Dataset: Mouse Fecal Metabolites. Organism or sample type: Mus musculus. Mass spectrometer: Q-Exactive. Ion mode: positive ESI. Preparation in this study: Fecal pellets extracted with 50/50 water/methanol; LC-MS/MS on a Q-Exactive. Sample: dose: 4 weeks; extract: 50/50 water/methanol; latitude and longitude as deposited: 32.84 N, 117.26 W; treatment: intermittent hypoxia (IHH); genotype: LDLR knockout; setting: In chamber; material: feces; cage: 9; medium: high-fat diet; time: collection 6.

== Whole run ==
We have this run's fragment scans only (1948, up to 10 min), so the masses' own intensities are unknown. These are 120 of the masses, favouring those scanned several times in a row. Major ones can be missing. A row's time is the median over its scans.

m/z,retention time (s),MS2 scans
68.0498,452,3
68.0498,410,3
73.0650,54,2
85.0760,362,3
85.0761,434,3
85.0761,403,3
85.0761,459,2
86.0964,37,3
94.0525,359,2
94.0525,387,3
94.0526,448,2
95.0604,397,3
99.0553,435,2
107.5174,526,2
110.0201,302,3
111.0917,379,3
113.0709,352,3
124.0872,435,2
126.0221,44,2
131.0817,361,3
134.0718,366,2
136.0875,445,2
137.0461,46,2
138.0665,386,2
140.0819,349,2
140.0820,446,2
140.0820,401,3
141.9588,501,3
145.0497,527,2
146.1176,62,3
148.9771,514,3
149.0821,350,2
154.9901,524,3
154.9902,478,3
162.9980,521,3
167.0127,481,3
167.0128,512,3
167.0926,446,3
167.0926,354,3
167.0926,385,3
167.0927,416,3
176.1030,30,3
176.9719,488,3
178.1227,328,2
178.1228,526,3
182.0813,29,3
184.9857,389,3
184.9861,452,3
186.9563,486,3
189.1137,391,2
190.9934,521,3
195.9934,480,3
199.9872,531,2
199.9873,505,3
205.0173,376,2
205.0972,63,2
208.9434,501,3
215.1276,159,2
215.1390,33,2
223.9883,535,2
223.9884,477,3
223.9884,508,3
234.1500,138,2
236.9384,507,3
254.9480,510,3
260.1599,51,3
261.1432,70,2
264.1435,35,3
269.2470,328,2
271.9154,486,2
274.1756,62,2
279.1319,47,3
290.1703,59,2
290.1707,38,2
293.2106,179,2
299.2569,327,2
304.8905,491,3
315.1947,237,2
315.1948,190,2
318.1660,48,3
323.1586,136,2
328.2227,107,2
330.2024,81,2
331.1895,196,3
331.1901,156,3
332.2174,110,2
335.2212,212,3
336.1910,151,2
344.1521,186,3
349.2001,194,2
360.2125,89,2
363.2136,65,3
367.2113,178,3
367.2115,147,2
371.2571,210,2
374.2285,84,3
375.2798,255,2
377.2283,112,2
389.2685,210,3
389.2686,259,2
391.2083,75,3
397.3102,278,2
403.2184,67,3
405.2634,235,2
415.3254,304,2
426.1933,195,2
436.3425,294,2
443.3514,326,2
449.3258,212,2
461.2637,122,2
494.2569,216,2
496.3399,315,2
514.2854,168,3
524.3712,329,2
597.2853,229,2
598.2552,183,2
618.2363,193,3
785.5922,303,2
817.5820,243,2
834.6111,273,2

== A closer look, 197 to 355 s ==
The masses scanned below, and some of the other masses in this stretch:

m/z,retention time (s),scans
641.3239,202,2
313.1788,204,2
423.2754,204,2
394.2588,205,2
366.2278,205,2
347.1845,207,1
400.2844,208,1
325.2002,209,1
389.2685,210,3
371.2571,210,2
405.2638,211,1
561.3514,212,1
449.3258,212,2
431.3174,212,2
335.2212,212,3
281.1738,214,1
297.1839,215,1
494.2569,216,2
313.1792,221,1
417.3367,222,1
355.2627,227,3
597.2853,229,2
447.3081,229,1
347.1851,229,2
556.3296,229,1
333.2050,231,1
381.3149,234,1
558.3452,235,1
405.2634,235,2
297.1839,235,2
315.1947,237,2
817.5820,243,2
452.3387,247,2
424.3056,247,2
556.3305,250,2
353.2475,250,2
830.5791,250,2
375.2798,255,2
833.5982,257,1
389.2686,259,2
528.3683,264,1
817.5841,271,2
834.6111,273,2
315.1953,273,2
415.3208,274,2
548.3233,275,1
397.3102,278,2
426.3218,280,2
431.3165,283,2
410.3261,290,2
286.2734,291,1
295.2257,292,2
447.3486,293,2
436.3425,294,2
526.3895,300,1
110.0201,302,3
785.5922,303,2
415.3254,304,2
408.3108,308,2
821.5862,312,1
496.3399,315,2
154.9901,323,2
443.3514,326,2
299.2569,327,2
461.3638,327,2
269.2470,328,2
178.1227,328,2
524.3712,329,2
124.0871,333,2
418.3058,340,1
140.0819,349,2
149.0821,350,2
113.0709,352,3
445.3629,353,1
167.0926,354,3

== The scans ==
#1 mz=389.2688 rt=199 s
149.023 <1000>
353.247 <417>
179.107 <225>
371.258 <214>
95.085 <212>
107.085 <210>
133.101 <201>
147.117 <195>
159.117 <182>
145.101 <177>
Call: The ion is C24H37O4+. (p = 1.00).
Peak formulas, by exact mass:
- m/z 371.258 C24H35O3+ (loss of H2O)
- m/z 353.247 C24H33O2+ (loss of 2 H2O)
- m/z 179.107 C11H15O2+
- m/z 159.117 C12H15+
- m/z 149.023 C8H5O3+
- m/z 147.117 C11H15+
- m/z 145.101 C11H13+
- m/z 133.101 C10H13+
- m/z 107.085 C8H11+
- m/z 95.085 C7H11+

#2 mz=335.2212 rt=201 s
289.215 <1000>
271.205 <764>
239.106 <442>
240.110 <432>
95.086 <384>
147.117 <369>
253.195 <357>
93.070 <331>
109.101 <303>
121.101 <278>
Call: Ion C20H31O4+, likely [M+H]+ of C20H30O4; structure open. (p = 0.93).
Ranked candidates for C20H30O4 [M+H]+:
- Agathic acid, C=C1CCC2C(C)(C(=O)O)CCCC2(C)C1CCC(C)=CC(=O)O 17%
- C=CC1(C)CC(O)C2(CCC3C(C)(C(=O)O)CCCC3(C)C2=O)C1 11%
- CC1(C(=O)O)CCCC2(C)C3CCC4CC3(CCC12)CC4C(=O)O 7%
- none of these 65%
Peak formulas, by exact mass:
- m/z 289.215 C19H29O2+ (loss of CH2O2)
- m/z 271.205 C19H27O+ (loss of CH2O2 + H2O)
- m/z 253.195 C19H25+
- m/z 147.117 C11H15+
- m/z 121.101 C9H13+
- m/z 109.101 C8H13+
- m/z 95.086 C7H11+
- m/z 93.070 C7H9+

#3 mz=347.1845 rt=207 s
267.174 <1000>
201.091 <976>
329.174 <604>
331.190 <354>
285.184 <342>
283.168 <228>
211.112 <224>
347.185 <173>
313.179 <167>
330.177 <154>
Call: The ion is C20H27O5+. (p = 1.00).
Peak formulas, by exact mass:
- m/z 347.185 precursor
- m/z 329.174 C20H25O4+ (loss of H2O)
- m/z 285.184 C19H25O2+ (loss of CH2O3)
- m/z 283.168 C19H23O2+ (loss of CH2O2 + H2O)
- m/z 267.174 C19H23O+ (loss of CH4O4)
- m/z 211.112 C15H15O+
- m/z 201.091 C13H13O2+

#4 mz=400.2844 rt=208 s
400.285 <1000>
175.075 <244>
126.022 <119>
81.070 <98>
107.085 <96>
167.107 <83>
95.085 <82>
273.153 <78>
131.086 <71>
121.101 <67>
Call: The ion is C25H38NO3+. (p = 0.97).
Peak formulas, by exact mass:
- m/z 400.285 precursor
- m/z 175.075 C11H11O2+
- m/z 167.107 C10H15O2+
- m/z 131.086 C10H11+
- m/z 121.101 C9H13+
- m/z 107.085 C8H11+
- m/z 95.085 C7H11+
- m/z 81.070 C6H9+

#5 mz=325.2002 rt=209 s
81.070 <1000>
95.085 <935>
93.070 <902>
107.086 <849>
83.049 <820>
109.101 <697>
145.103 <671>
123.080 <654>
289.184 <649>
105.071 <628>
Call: The ion is C18H29O5+. (p = 1.00).
Peak formulas, by exact mass:
- m/z 123.080 C8H11O+
- m/z 109.101 C8H13+
- m/z 107.086 C8H11+
- m/z 95.085 C7H11+
- m/z 93.070 C7H9+
- m/z 83.049 C5H7O+
- m/z 81.070 C6H9+

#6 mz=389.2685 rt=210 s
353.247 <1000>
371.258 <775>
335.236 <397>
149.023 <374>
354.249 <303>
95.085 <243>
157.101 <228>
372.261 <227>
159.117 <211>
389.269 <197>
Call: The ion is C24H37O4+. (p = 1.00). Likely class: Steroids and steroid derivatives.
Peak formulas, by exact mass:
- m/z 389.269 precursor
- m/z 371.258 C24H35O3+ (loss of H2O)
- m/z 353.247 C24H33O2+ (loss of 2 H2O)
- m/z 335.236 C24H31O+ (loss of 3 H2O)
- m/z 159.117 C12H15+
- m/z 157.101 C12H13+
- m/z 149.023 C8H5O3+
- m/z 95.085 C7H11+

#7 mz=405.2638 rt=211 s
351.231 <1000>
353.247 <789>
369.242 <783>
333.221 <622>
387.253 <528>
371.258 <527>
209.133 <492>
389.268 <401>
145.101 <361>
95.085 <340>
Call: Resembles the [M+H]+ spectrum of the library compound (COC(=O)CCC(C)C1CCC2C3C(O)CC4CC(O)CCC4(C)C3CC(=O)C12C, m/z 421.2949); the precursor differs by -CH4. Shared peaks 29, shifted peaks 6. Likely C24H36O5, observed as [M+H]+. The link is tentative.
Peak formulas, by exact mass:
- m/z 369.242 C24H33O3+ (loss of 2 H2O)
- m/z 351.231 C24H31O2+ (loss of 3 H2O)
- m/z 209.133 C16H17+
- m/z 145.101 C11H13+
- m/z 95.085 C7H11+

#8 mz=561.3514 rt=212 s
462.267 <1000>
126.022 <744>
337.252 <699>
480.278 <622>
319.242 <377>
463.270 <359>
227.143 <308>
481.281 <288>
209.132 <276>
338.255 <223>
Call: Ion C28H53N2O7S+, likely [M+NH4]+ of C28H49NO7S; structure open. (p = 0.75).
Peak formulas, by exact mass:
- m/z 480.278 C26H42NO5S+
- m/z 462.267 C26H40NO4S+
- m/z 337.252 C16H37N2O3S+
- m/z 319.242 C16H35N2O2S+
- m/z 227.143 C16H19O+
- m/z 126.022 C2H8NO3S+

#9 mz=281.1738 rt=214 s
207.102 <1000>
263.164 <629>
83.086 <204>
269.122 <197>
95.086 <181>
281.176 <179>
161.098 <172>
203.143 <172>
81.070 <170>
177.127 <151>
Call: Ion C16H25O4+, likely [M+H]+ of C16H24O4; structure open. (p = 0.82).
Peak formulas, by exact mass:
- m/z 281.176 precursor
- m/z 263.164 C16H23O3+ (loss of H2O)
- m/z 207.102 C12H15O3+ (loss of C4H10O)
- m/z 203.143 C14H19O+ (loss of C2H6O3)
- m/z 177.127 C12H17O+
- m/z 95.086 C7H11+
- m/z 83.086 C6H11+
- m/z 81.070 C6H9+

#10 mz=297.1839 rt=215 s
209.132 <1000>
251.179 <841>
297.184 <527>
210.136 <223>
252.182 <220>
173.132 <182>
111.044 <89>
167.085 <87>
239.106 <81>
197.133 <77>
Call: Ion C20H25O2+, likely [M+H]+ of C20H24O2; structure open. (p = 0.94).
Ranked candidates for C20H24O2 [M+H]+:
- CC(C)c1ccc2c(c1)CCC1C3=C(CCC21C)C(=O)OC3 44%
- none of these 56%
Peak formulas, by exact mass:
- m/z 297.184 precursor
- m/z 251.179 C19H23+ (loss of CH2O2)
- m/z 239.106 C16H15O2+ (loss of C4H10)
- m/z 209.132 C16H17+ (loss of C4H8O2)
- m/z 197.133 C15H17+
- m/z 173.132 C13H17+
- m/z 167.085 C13H11+
- m/z 111.044 C6H7O2+

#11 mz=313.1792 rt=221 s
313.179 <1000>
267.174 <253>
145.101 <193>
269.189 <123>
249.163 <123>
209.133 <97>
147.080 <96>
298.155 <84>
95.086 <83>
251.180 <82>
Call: The ion is C20H25O3+. (p = 1.00).
Peak formulas, by exact mass:
- m/z 313.179 precursor
- m/z 298.155 C19H22O3+•
- m/z 269.189 C19H25O+ (loss of CO2)
- m/z 267.174 C19H23O+ (loss of CH2O2)
- m/z 251.180 C19H23+ (loss of CH2O3)
- m/z 249.163 C19H21+ (loss of CH2O2 + H2O)
- m/z 209.133 C16H17+
- m/z 147.080 C10H11O+
- m/z 145.101 C11H13+
- m/z 95.086 C7H11+

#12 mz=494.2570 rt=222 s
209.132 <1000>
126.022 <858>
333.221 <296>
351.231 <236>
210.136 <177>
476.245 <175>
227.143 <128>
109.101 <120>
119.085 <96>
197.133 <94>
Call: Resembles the [M+H]+ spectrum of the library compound (CC(CCC(=O)NCCS(=O)(=O)O)C1CCC2C3C=CC4CC(=O)CCC4(C)C3CC(O)C12C, m/z 496.2727); the precursor differs by -H2. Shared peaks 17, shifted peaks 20. Formula C26H39NO6S, [M+H]+. Suggests two fewer hydrogens (one more ring or double bond). Treat the relationship as a lead only.
Peak formulas, by exact mass:
- m/z 476.245 C26H38NO5S+ (loss of H2O)
- m/z 351.231 C24H31O2+
- m/z 333.221 C24H29O+
- m/z 227.143 C16H19O+
- m/z 209.132 C16H17+
- m/z 197.133 C15H17+
- m/z 126.022 C2H8NO3S+
- m/z 119.085 C9H11+
- m/z 109.101 C8H13+

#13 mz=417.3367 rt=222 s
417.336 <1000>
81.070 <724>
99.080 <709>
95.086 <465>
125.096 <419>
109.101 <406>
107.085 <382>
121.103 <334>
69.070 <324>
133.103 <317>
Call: The ion is C27H45O3+. (p = 1.00). Likely class: Steroids and steroid derivatives.
Peak formulas, by exact mass:
- m/z 417.336 precursor
- m/z 125.096 C8H13O+
- m/z 109.101 C8H13+
- m/z 107.085 C8H11+
- m/z 99.080 C6H11O+
- m/z 95.086 C7H11+
- m/z 81.070 C6H9+
- m/z 69.070 C5H9+

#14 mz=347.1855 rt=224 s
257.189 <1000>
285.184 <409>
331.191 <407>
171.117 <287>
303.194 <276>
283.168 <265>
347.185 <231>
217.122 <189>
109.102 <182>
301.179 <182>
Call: The ion is C20H27O5+. (p = 0.99).
Peak formulas, by exact mass:
- m/z 347.185 precursor
- m/z 303.194 C19H27O3+ (loss of CO2)
- m/z 301.179 C19H25O3+ (loss of CH2O2)
- m/z 285.184 C19H25O2+ (loss of CH2O3)
- m/z 283.168 C19H23O2+ (loss of CH2O2 + H2O)
- m/z 257.189 C18H25O+ (loss of C2H2O4)
- m/z 217.122 C14H17O2+
- m/z 171.117 C13H15+

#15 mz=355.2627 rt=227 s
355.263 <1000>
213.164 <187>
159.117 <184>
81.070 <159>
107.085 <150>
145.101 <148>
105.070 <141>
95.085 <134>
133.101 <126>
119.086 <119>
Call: The ion is C24H35O2+. (p = 1.00). Likely class: Steroids and steroid derivatives.
Peak formulas, by exact mass:
- m/z 355.263 precursor
- m/z 213.164 C16H21+
- m/z 159.117 C12H15+
- m/z 145.101 C11H13+
- m/z 133.101 C10H13+
- m/z 119.086 C9H11+
- m/z 107.085 C8H11+
- m/z 105.070 C8H9+
- m/z 95.085 C7H11+
- m/z 81.070 C6H9+

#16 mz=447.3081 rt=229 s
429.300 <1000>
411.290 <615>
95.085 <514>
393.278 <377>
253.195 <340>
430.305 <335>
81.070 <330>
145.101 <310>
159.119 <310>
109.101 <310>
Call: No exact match. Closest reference: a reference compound, CC(CCCC(C)C1CCC2C3C(O)CC4CC(O)C(O)CC4(C)C3CC(O)C12C)C(=O)O ([M+H-2H2O]+ 431.3156), shifted by +15.9949 (+O). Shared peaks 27, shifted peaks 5. Ion formula C27H43O5+. The link is tentative.
Peak formulas, by exact mass:
- m/z 429.300 C27H41O4+ (loss of H2O)
- m/z 411.290 C27H39O3+ (loss of 2 H2O)
- m/z 393.278 C27H37O2+ (loss of 3 H2O)
- m/z 253.195 C19H25+
- m/z 145.101 C11H13+
- m/z 109.101 C8H13+
- m/z 95.085 C7H11+

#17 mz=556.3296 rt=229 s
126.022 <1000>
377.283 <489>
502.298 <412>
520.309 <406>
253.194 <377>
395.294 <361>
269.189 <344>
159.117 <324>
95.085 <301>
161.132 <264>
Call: Ion C29H50NO7S+, likely [M+H]+ of C29H49NO7S; structure open. (p = 0.85). Likely class: Steroids and steroid derivatives.
Peak formulas, by exact mass:
- m/z 520.309 C29H46NO5S+ (loss of 2 H2O)
- m/z 502.298 C29H44NO4S+ (loss of 3 H2O)
- m/z 395.294 C27H39O2+
- m/z 377.283 C27H37O+
- m/z 269.189 C19H25O+
- m/z 253.194 C19H25+
- m/z 161.132 C12H17+
- m/z 159.117 C12H15+
- m/z 126.022 C2H8NO3S+
- m/z 95.085 C7H11+

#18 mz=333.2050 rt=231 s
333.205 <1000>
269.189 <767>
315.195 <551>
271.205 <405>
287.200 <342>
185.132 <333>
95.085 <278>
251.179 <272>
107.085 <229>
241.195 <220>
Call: Ion C20H29O4+, likely [M+H]+ of C20H28O4; structure open. (p = 0.92).
Peak formulas, by exact mass:
- m/z 333.205 precursor
- m/z 315.195 C20H27O3+ (loss of H2O)
- m/z 287.200 C19H27O2+ (loss of CH2O2)
- m/z 271.205 C19H27O+ (loss of CH2O3)
- m/z 269.189 C19H25O+ (loss of CH2O2 + H2O)
- m/z 251.179 C19H23+
- m/z 241.195 C18H25+ (loss of C2H4O4)
- m/z 185.132 C14H17+
- m/z 107.085 C8H11+
- m/z 95.085 C7H11+

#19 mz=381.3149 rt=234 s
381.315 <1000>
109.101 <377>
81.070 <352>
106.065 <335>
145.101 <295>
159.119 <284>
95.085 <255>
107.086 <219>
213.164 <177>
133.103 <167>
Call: The ion is C27H41O+. (p = 0.96). Likely class: Steroids and steroid derivatives.
Ranked candidates:
- 24-keto-25dehydrocholesterol, C=C(C)C(=O)CCC(C)C1CCC2C3CC=C4CC(O)CCC4(C)C3CCC12C as [M+H-H2O]+ 5%
- epoxy-7alpha-hydroxycholesterol, CC(CCC1OC1(C)C)C1CCC2C3C(O)C=C4CC(O)CCC4(C)C3CCC12C as [M+H-2H2O]+ 5%
- CC(CCCC(C)C1CCC2C3=CCC4CC(=O)CCC4(C)C3CCC21C)C(O)O as [M+H-2H2O]+ 5%
- C=C(C)CC=CC(C)C1CCC2C3=CC=C4CC(O)CCC4(C)C3CCC21C as [M+H]+ 4%
- CC(C=CC1CC1C)C1CCC2C3=CC=C4CC(O)CCC4(C)C3CCC21C as [M+H]+ 4%
- none of these 77%
Peak formulas, by exact mass:
- m/z 381.315 precursor
- m/z 213.164 C16H21+
- m/z 145.101 C11H13+
- m/z 109.101 C8H13+
- m/z 107.086 C8H11+
- m/z 95.085 C7H11+
- m/z 81.070 C6H9+

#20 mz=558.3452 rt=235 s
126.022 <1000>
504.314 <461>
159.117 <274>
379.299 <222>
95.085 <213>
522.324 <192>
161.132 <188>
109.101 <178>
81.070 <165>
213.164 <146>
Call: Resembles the [M+H]+ spectrum of (((3a,7a,22S)-3,7,22-trihydroxy-24-oxocholan-24-yl)amino)ethanesulfonic acid (CC(CC(O)C(=O)NCCS(=O)(=O)O)C1CCC2C3C(O)CC4CC(O)CCC4(C)C3CCC12C, m/z 516.2990); the precursor differs by +C3H6. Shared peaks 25, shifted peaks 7. Ion C29H52NO7S+, neutral C29H51NO7S. The link is tentative.
Peak formulas, by exact mass:
- m/z 379.299 C27H39O+
- m/z 213.164 C16H21+
- m/z 161.132 C12H17+
- m/z 159.117 C12H15+
- m/z 126.022 C2H8NO3S+
- m/z 109.101 C8H13+
- m/z 95.085 C7H11+
- m/z 81.070 C6H9+

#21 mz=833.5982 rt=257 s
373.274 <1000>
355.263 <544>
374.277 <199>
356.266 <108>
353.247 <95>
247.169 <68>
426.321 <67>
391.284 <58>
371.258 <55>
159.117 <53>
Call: Fragments with one fitting formula: 159.117 C12H15+.

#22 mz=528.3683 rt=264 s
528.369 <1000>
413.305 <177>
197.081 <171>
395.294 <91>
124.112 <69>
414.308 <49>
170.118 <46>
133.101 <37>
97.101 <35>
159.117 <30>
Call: The ion is best explained as C32H50NO5+.
Peak formulas, by exact mass:
- m/z 528.369 precursor
- m/z 413.305 C27H41O3+
- m/z 395.294 C27H39O2+
- m/z 197.081 C10H13O4+
- m/z 170.118 C9H16NO2+
- m/z 159.117 C12H15+
- m/z 133.101 C10H13+
- m/z 124.112 C8H14N+
- m/z 97.101 C7H13+

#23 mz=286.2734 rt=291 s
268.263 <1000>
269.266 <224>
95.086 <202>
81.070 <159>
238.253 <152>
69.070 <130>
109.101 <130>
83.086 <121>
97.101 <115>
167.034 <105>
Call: C17H35NO2, [M+H]+: SPB 17:1;O2 or an isomer (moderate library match). (sphingoid base).
Peak formulas, by exact mass:
- m/z 268.263 C17H34NO+ (loss of H2O)
- m/z 238.253 C16H32N+ (loss of CH4O2)
- m/z 109.101 C8H13+
- m/z 97.101 C7H13+
- m/z 95.086 C7H11+
- m/z 83.086 C6H11+
- m/z 81.070 C6H9+
- m/z 69.070 C5H9+

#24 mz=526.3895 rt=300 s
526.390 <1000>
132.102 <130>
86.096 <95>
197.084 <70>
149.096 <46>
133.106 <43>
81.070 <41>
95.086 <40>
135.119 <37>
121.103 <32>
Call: Precursor ion composition C33H52NO4+; no structure assigned.
Peak formulas, by exact mass:
- m/z 526.390 precursor
- m/z 197.084 C13H11NO+•
- m/z 149.096 C10H13O+
- m/z 132.102 C6H14NO2+
- m/z 95.086 C7H11+
- m/z 86.096 C5H12N+
- m/z 81.070 C6H9+

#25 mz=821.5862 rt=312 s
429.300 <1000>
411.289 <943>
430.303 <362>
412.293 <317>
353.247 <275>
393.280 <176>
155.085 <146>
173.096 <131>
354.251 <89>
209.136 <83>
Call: Fragments with one fitting formula: 155.085 C12H11+.

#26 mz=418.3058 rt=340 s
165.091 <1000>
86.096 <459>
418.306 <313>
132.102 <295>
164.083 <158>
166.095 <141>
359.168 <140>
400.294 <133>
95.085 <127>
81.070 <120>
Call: Precursor loses H2O to 400.294. Tentative formulas, best first: C24H40N3O3+, score 0.82. If right, neutral C24H39N3O3, [M+H]+. If C24H40N3O3+: fragment formulas: 400.294 C24H38N3O2+, 165.091 C10H13O2+, 132.102 C6H14NO2+, 95.085 C7H11+, 86.096 C5H12N+, 81.070 C6H9+.

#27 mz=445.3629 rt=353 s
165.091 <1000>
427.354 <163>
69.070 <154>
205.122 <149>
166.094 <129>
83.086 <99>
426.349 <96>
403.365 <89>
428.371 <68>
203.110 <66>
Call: Formula only (level 4): C24H48N2O5, [M+H]+.
Peak formulas, by exact mass:
- m/z 427.354 C24H47N2O4+ (loss of H2O)
- m/z 205.122 C13H17O2+
- m/z 165.091 C10H13O2+
- m/z 83.086 C6H11+
- m/z 69.070 C5H9+

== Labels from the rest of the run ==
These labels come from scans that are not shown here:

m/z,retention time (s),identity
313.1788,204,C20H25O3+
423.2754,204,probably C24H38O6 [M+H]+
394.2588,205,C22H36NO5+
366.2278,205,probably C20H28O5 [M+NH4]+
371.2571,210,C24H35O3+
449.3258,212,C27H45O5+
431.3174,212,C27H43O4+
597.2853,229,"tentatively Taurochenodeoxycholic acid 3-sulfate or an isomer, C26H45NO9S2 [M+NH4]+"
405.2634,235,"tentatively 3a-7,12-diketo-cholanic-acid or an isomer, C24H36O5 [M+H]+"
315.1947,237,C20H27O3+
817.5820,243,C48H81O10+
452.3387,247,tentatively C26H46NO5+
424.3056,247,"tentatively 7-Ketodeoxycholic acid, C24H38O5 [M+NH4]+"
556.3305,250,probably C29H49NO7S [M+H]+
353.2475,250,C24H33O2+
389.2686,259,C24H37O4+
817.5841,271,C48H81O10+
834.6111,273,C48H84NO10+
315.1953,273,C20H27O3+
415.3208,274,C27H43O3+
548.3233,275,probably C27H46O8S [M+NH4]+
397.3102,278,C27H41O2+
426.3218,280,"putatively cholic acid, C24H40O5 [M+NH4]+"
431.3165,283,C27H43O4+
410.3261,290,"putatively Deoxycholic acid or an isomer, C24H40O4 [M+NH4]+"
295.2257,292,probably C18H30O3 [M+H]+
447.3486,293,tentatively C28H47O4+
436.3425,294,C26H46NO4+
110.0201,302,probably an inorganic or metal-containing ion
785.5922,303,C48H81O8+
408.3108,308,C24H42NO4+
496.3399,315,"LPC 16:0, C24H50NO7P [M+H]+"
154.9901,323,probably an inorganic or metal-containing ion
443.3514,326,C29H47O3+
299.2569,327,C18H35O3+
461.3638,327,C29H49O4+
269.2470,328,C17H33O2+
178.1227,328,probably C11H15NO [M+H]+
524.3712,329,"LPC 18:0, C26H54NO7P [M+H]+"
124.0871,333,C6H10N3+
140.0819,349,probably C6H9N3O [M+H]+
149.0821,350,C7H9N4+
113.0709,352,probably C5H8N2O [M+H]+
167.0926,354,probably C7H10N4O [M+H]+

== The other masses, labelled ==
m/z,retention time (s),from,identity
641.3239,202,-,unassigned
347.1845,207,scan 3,C20H27O5+
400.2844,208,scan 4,C25H38NO3+
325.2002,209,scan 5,C18H29O5+
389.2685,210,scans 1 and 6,C24H37O4+
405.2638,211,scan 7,probably C24H36O5 [M+H]+
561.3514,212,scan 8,probably C28H49NO7S [M+NH4]+
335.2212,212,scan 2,probably C20H30O4 [M+H]+
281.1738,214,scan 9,probably C16H24O4 [M+H]+
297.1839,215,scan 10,probably C20H24O2 [M+H]+
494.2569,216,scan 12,probably C26H39NO6S [M+H]+
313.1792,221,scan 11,C20H25O3+
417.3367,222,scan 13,C27H45O3+
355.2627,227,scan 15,C24H35O2+
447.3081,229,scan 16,C27H43O5+
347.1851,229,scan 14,C20H27O5+
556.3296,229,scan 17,probably C29H49NO7S [M+H]+
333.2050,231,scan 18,probably C20H28O4 [M+H]+
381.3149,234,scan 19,C27H41O+
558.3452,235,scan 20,probably C29H51NO7S [M+H]+
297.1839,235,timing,probably [M+H-2H2O]+ of the molecule that gives 333.2050 (C20H28O4)
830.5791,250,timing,probably [2M+NH4]+ of the molecule that gives 424.3056 (tentatively 7-Ketodeoxycholic acid)
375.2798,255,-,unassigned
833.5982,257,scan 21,unassigned
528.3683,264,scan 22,C32H50NO5+
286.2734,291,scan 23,"tentatively SPB 17:1;O2 or an isomer, C17H35NO2 [M+H]+"
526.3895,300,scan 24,C33H52NO4+
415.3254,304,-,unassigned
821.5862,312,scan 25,unassigned
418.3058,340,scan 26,unassigned
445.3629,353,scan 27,probably C24H48N2O5 [M+H]+

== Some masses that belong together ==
- At 231 s, 2 masses probably come from one molecule, C20H28O4: 333.2050 [M+H]+ and 297.1839 [M+H-2H2O]+.
- At 247 s, 2 masses probably come from one molecule, tentatively 7-Ketodeoxycholic acid (C24H38O5): 424.3056 [M+NH4]+ and 830.5791 [2M+NH4]+.